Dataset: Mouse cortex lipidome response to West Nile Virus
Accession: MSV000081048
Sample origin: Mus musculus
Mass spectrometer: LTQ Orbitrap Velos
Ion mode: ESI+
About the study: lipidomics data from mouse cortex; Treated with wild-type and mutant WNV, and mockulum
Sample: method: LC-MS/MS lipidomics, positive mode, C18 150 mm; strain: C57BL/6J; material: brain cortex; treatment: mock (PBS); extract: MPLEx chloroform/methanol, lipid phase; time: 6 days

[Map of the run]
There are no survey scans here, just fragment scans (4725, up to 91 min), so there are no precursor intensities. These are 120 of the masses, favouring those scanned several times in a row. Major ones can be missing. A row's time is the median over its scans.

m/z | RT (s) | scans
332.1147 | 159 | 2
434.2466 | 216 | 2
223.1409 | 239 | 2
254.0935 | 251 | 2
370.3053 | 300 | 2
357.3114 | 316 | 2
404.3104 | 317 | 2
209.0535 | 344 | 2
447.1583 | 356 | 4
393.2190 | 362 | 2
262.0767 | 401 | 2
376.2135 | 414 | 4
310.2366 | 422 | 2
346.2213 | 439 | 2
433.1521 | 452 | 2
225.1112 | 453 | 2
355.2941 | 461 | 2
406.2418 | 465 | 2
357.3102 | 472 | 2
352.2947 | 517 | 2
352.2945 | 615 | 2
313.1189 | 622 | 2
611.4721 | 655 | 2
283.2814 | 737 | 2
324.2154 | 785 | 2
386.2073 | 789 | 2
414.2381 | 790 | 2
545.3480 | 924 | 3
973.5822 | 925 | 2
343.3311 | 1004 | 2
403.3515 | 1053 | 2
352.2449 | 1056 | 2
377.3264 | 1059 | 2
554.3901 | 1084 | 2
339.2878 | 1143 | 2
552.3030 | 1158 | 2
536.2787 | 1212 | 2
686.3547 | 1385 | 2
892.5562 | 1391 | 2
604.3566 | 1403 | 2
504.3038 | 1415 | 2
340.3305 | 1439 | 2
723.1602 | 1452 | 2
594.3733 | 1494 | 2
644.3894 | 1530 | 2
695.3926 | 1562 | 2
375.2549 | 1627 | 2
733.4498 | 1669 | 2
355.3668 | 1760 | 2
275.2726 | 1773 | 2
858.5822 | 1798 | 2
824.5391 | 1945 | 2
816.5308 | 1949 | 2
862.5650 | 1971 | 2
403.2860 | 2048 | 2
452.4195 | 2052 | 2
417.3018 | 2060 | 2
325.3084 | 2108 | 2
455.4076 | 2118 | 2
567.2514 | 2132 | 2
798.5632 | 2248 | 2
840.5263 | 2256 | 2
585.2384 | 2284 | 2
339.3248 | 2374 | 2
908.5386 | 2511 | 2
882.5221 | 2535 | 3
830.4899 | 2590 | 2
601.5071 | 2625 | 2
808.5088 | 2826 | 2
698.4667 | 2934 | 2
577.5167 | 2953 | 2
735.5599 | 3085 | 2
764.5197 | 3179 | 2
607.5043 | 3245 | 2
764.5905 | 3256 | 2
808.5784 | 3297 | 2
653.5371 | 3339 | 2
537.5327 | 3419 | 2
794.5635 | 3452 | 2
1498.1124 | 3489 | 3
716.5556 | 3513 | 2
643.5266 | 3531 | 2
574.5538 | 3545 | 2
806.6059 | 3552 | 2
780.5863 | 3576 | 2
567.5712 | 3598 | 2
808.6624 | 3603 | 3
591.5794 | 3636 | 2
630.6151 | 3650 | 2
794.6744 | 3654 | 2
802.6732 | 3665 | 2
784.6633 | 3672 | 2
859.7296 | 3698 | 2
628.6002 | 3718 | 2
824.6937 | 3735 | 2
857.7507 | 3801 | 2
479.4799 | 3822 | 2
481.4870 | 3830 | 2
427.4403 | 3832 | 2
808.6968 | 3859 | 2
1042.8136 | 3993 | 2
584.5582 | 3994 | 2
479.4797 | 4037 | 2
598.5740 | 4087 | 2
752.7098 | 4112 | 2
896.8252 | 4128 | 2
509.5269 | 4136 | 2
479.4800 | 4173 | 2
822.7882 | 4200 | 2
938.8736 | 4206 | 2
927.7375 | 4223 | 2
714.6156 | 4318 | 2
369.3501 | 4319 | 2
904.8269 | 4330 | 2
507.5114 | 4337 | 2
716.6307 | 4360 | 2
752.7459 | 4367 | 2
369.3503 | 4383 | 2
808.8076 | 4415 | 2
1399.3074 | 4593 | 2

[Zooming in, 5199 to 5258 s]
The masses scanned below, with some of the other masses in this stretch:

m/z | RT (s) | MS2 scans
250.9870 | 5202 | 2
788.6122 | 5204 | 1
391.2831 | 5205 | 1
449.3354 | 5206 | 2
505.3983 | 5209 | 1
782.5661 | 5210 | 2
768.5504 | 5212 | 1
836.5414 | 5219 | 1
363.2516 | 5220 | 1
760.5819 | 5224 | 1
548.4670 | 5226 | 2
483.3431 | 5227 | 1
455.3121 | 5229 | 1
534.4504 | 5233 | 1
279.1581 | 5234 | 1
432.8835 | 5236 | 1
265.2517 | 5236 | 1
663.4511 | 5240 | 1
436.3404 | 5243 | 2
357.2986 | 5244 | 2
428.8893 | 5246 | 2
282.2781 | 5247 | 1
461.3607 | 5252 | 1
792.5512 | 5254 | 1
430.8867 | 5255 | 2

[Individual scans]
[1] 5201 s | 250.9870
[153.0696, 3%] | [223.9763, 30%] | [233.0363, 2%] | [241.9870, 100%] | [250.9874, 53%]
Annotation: Likely inorganic or metal-containing ion. Estimated probability 0.80.

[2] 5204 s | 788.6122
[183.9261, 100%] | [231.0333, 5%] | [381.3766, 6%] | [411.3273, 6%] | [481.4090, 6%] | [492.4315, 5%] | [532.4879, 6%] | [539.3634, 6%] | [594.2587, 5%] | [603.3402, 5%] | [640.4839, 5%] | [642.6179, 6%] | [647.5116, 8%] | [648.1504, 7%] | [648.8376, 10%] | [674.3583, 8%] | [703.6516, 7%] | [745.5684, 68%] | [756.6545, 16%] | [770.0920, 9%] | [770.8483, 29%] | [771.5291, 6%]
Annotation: Tentative composition C44H87NO8P+. A better scan would help confirm this.

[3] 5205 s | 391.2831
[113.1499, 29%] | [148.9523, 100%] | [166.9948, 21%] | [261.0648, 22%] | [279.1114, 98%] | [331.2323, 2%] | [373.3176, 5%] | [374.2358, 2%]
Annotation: Tentative composition C24H39O4+. A better scan would help confirm this. Much of the strong signal is not assigned to this ion.

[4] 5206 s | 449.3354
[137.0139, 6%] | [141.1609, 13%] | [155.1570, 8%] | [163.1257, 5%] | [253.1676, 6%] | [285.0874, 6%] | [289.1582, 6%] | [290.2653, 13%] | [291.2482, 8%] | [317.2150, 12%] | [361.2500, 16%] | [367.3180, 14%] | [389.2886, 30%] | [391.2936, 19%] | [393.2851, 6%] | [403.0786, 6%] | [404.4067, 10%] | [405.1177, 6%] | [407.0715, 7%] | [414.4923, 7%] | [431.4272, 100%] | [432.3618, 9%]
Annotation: Tentative composition C26H45N2O4+. A better scan would help confirm this.

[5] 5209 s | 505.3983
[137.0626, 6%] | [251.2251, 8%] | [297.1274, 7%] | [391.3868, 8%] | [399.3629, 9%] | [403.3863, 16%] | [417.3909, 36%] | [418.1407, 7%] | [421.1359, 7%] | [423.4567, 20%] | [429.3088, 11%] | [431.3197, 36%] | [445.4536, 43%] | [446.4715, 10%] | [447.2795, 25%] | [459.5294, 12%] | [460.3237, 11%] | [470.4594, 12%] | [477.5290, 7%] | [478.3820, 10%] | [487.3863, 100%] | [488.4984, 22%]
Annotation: Tentative composition C30H53N2O4+.

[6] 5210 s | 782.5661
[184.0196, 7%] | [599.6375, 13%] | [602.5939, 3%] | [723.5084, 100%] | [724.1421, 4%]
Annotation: Tentative composition C44H81NO8P+. Much of the strong signal is not assigned to this ion.

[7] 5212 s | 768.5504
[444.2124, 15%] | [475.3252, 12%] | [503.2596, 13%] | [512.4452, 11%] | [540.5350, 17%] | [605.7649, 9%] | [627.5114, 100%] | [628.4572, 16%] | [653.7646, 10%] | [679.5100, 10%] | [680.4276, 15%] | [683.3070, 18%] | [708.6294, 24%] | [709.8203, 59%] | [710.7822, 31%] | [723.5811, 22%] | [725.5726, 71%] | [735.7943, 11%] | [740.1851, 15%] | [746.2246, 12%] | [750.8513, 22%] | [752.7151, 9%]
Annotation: Tentative composition C43H79NO8P+.

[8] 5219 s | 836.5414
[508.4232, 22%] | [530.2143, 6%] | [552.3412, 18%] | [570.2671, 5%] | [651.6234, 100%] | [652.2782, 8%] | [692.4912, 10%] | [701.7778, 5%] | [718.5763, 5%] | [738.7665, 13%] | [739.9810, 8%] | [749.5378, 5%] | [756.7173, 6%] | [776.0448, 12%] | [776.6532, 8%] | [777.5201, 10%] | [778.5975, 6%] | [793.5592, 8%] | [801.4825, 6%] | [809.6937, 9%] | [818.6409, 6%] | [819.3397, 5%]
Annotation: Tentative composition C46H79NO10P+. A better scan would help confirm this.

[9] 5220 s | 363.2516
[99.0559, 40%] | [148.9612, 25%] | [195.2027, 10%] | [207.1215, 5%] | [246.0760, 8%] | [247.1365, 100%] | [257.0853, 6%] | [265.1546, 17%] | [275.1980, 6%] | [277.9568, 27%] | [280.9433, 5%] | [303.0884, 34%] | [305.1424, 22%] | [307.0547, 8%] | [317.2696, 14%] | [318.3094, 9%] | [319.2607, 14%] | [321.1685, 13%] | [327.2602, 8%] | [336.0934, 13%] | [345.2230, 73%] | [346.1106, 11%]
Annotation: Composition C22H35O4+; not identified further. A better scan would help confirm this. Much of the strong signal is not assigned to this ion.

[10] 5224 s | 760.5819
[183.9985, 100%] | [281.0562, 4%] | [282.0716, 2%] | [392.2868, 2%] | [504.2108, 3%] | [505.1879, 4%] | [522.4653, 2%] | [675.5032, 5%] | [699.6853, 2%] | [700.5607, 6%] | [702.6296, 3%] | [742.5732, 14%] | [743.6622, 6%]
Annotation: Composition C42H83NO8P+; not identified further. A better scan would help confirm this.

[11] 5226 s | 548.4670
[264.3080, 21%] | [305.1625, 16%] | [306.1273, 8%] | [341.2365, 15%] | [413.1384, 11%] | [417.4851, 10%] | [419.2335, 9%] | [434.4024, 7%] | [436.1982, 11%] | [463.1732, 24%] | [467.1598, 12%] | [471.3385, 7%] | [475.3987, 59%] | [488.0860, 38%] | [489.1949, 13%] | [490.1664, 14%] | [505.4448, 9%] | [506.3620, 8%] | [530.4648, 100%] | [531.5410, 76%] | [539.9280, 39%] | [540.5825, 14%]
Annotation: Tentative composition C34H62NO4+. A better scan would help confirm this. Much of the strong signal is not assigned to this ion.

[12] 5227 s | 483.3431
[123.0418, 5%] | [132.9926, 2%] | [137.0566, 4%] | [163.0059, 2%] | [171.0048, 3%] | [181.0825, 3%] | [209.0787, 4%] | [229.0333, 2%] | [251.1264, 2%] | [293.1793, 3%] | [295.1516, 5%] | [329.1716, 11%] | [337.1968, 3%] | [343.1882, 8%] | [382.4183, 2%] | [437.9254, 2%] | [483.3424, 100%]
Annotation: Tentative composition C29H48NaO4+. Estimated probability 0.55.
Possible structures for C29H48O4 [M+Na]+ (probability): 1-O-decyl 2-O-undecyl benzene-1,2-dicarboxylate, CCCCCCCCCCCOC(=O)c1ccccc1C(=O)OCCCCCCCCCC 0.13; 1-O-decyl 2-O-(9-methyldecyl) benzene-1,2-dicarboxylate, CCCCCCCCCCOC(=O)c1ccccc1C(=O)OCCCCCCCCC(C)C 0.08; 2-O-(8-methylnonyl) 1-O-undecyl benzene-1,2-dicarboxylate, CCCCCCCCCCCOC(=O)c1ccccc1C(=O)OCCCCCCCC(C)C 0.04; 2-O-decan-2-yl 1-O-undecyl benzene-1,2-dicarboxylate, CCCCCCCCCCCOC(=O)c1ccccc1C(=O)OC(C)CCCCCCCC 0.03; not listed 0.72
Fragment ions: 483.3424 C29H48NaO4+ (precursor); 343.1882 C19H28NaO4+ loss of C10H20; 329.1716 C18H26NaO4+ loss of C11H22; 251.1264 C14H19O4+; 209.0787 C9H14NaO4+; 181.0825 C8H14NaO3+; 137.0566 C6H10NaO2+; 123.0418 C5H8NaO2+

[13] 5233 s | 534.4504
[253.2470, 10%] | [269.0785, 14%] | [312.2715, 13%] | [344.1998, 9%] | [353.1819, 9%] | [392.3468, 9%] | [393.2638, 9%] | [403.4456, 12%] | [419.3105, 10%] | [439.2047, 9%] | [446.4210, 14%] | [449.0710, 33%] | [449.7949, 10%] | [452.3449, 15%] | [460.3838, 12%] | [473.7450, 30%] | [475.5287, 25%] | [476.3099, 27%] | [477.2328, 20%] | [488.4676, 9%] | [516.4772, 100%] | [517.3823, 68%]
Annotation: Tentative composition C33H60NO4+. A better scan would help confirm this. Much of the strong signal is not assigned to this ion.

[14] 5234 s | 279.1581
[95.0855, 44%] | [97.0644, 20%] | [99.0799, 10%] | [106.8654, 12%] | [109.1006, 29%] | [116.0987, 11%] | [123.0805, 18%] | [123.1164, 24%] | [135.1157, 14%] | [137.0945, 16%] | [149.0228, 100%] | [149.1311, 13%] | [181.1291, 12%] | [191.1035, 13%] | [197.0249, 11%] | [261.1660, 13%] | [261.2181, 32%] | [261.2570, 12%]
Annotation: Ion C16H23O4+, likely [M+H]+ of C16H22O4; structure open. Estimated probability 0.77. Likely class: Benzene and substituted derivatives. A better scan would help confirm this.
Possible structures for C16H22O4 [M+H]+ (probability): Dibutyl phthalate, CCCCOC(=O)c1ccccc1C(=O)OCCCC 0.08; Diisobutyl phthalate, CC(C)COC(=O)c1ccccc1C(=O)OCC(C)C 0.03; not listed 0.89
Fragment ions: 149.0228 C8H5O3+ loss of C8H18O; 135.1157 C10H15+ loss of C6H8O4; 123.1164 C9H15+ loss of C7H8O4; 123.0805 C8H11O+ loss of C8H12O3; 109.1006 C8H13+ loss of C8H10O4; 99.0799 C6H11O+ loss of C10H12O3; 97.0644 C6H9O+ loss of C10H14O3; 95.0855 C7H11+ loss of C9H12O4

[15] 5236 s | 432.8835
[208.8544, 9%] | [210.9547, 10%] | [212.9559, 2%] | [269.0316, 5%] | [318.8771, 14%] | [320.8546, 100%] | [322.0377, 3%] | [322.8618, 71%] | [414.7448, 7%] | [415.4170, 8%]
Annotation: Likely inorganic or metal-containing ion. A better scan would help confirm this. Estimated probability 0.78.

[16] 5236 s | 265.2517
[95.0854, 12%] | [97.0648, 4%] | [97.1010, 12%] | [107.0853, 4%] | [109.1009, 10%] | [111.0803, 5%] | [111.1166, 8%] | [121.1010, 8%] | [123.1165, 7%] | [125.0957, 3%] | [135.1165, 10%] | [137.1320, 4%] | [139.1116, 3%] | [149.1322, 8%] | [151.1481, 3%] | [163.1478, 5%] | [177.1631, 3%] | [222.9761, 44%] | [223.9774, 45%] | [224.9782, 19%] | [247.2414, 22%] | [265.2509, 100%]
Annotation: Composition C18H33O+; not identified further.

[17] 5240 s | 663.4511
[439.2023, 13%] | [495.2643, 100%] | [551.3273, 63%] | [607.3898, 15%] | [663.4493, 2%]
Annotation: Likely Tris(2,4-di-tert-butylphenyl)phosphate, CC(C)(C)c1ccc(OP(=O)(Oc2ccc(C(C)(C)C)cc2C(C)(C)C)Oc2ccc(C(C)(C)C)cc2C(C)(C)C)c(C(C)(C)C)c1 (C42H63O4P, [M+H]+). Estimated probability 0.80. Likely class: Organic phosphoric acids and derivatives.
Possible structures for C42H63O4P [M+H]+ (probability): Tris(2,4-di-tert-butylphenyl)phosphate, CC(C)(C)c1ccc(OP(=O)(Oc2ccc(C(C)(C)C)cc2C(C)(C)C)Oc2ccc(C(C)(C)C)cc2C(C)(C)C)c(C(C)(C)C)c1 0.80; tris(3,5-ditert-butylphenyl) phosphate, CC(C)(C)c1cc(OP(=O)(Oc2cc(C(C)(C)C)cc(C(C)(C)C)c2)Oc2cc(C(C)(C)C)cc(C(C)(C)C)c2)cc(C(C)(C)C)c1 0.04; not listed 0.16
Fragment ions: 663.4493 C42H64O4P+ (precursor); 607.3898 C38H56O4P+ loss of C4H8; 551.3273 C34H48O4P+ loss of C8H16; 495.2643 C30H40O4P+ loss of C12H24; 439.2023 C26H32O4P+

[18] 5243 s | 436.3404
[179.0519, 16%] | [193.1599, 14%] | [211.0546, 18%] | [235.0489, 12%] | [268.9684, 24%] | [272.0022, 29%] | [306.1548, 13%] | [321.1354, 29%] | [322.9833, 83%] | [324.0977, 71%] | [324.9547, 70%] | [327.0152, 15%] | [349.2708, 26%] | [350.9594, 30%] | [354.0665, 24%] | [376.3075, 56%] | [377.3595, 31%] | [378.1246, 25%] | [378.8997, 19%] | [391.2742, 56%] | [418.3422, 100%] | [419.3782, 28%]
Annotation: Tentative composition C26H46NO4+. Much of the strong signal is not assigned to this ion.

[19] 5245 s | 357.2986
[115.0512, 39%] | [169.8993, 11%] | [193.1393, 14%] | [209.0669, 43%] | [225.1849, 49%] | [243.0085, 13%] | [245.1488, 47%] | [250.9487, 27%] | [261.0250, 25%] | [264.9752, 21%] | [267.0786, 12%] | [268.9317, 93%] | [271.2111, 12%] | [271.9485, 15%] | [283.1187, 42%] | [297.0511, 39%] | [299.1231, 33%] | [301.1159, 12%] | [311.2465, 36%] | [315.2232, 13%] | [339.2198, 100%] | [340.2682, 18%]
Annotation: Tentative composition C21H41O4+. Much of the strong signal is not assigned to this ion.

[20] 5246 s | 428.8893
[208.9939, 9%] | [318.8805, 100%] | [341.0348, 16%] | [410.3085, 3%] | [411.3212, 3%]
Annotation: Composition C9H16Cl6O4P+; not identified further. A better scan would help confirm this.

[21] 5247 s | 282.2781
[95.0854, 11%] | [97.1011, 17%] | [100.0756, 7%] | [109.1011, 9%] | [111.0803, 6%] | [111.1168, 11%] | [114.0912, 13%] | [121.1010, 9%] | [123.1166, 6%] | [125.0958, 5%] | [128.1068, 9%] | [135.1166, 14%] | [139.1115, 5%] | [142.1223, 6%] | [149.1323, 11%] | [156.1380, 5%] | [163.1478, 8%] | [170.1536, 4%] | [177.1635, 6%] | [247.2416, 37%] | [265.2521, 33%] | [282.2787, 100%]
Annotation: Tentatively the lipid FA 18:1 amide (C18H35NO, [M+H]+). Estimated probability 0.53.
Fragment ions: 282.2787 C18H36NO+ (precursor); 265.2521 C18H33O+ loss of NH3; 247.2416 C18H31+ loss of H2O + NH3; 170.1536 C10H20NO+ loss of C8H16; 156.1380 C9H18NO+ loss of C9H18; 149.1323 C11H17+; 142.1223 C8H16NO+ loss of C10H20; 139.1115 C9H15O+ loss of C9H21N; 135.1166 C10H15+; 128.1068 C7H14NO+ loss of C11H22; 125.0958 C8H13O+ loss of C10H23N; 123.1166 C9H15+ loss of C9H21NO; 121.1010 C9H13+; 114.0912 C6H12NO+ loss of C12H24; 111.1168 C8H15+ loss of C10H21NO; 111.0803 C7H11O+ loss of C11H25N; 109.1011 C8H13+ loss of C10H23NO; 100.0756 C5H10NO+ loss of C13H26; 97.1011 C7H13+ loss of C11H23NO; 95.0854 C7H11+ loss of C11H25NO

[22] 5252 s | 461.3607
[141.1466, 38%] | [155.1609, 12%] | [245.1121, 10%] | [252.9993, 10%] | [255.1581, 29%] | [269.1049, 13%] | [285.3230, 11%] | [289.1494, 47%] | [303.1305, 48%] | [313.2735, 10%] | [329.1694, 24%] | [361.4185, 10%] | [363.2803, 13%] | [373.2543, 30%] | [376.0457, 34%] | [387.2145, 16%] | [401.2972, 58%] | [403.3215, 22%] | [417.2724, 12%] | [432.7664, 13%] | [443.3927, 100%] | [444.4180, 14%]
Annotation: Tentative composition C29H49O4+. A better scan would help confirm this. Much of the strong signal is not assigned to this ion.

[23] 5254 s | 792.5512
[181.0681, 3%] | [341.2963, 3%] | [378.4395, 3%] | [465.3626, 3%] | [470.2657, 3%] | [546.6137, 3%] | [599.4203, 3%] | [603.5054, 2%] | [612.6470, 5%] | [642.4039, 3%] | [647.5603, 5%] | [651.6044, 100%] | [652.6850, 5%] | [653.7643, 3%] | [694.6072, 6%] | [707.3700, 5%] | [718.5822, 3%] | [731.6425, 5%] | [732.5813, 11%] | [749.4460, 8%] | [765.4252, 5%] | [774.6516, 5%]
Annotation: Composition C45H79NO8P+; not identified further. A better scan would help confirm this.

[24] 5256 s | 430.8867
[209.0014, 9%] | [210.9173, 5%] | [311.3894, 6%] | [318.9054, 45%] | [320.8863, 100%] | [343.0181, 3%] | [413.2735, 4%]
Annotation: Likely inorganic or metal-containing ion. A better scan would help confirm this. Estimated probability 0.78.

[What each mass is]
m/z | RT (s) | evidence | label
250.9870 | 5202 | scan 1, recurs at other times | probably an inorganic or metal-containing ion (perhaps background, or a peak's tail)
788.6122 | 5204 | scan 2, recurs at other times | tentatively C44H87NO8P+ (perhaps background, or a peak's tail)
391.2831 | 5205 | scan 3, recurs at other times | tentatively C24H39O4+ (the spectrum may be mixed) (perhaps background, or a peak's tail)
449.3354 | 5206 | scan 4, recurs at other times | tentatively C26H45N2O4+ (perhaps background, or a peak's tail)
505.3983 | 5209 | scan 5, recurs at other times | tentatively C30H53N2O4+ (perhaps background, or a peak's tail)
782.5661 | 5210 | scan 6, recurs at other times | tentatively C44H81NO8P+ (the spectrum may be mixed) (perhaps background, or a peak's tail)
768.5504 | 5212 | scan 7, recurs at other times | tentatively C43H79NO8P+ (perhaps background, or a peak's tail)
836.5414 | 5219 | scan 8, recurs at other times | tentatively C46H79NO10P+ (perhaps background, or a peak's tail)
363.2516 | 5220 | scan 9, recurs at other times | probably C22H35O4+ (the spectrum may be mixed) (perhaps background, or a peak's tail)
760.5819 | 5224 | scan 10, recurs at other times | probably C42H83NO8P+ (perhaps background, or a peak's tail)
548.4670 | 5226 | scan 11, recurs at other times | tentatively C34H62NO4+ (the spectrum may be mixed) (perhaps background, or a peak's tail)
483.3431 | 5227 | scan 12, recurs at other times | tentatively C29H48NaO4+ (perhaps background, or a peak's tail)
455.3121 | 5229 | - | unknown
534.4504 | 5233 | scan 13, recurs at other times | tentatively C33H60NO4+ (the spectrum may be mixed) (perhaps background, or a peak's tail)
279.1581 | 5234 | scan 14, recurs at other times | probably C16H22O4 [M+H]+ (perhaps background, or a peak's tail)
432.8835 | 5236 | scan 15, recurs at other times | probably an inorganic or metal-containing ion (perhaps background, or a peak's tail)
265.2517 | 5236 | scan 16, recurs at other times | probably C18H33O+ (perhaps background, or a peak's tail)
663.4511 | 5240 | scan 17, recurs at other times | likely Tris(2,4-di-tert-butylphenyl)phosphate, C42H63O4P [M+H]+, usually a lab contaminant (perhaps background, or a peak's tail)
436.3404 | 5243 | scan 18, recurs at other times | tentatively C26H46NO4+ (the spectrum may be mixed) (perhaps background, or a peak's tail)
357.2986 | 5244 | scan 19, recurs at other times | tentatively C21H41O4+ (the spectrum may be mixed) (perhaps background, or a peak's tail)
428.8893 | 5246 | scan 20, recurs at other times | probably C9H16Cl6O4P+ (perhaps background, or a peak's tail)
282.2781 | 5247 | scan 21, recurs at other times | tentatively FA 18:1 amide, C18H35NO [M+H]+, usually a lab contaminant (perhaps background, or a peak's tail)
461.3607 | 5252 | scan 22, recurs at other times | tentatively C29H49O4+ (the spectrum may be mixed) (perhaps background, or a peak's tail)
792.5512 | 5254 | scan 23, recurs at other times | probably C45H79NO8P+ (perhaps background, or a peak's tail)
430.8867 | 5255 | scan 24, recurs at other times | probably an inorganic or metal-containing ion (perhaps background, or a peak's tail)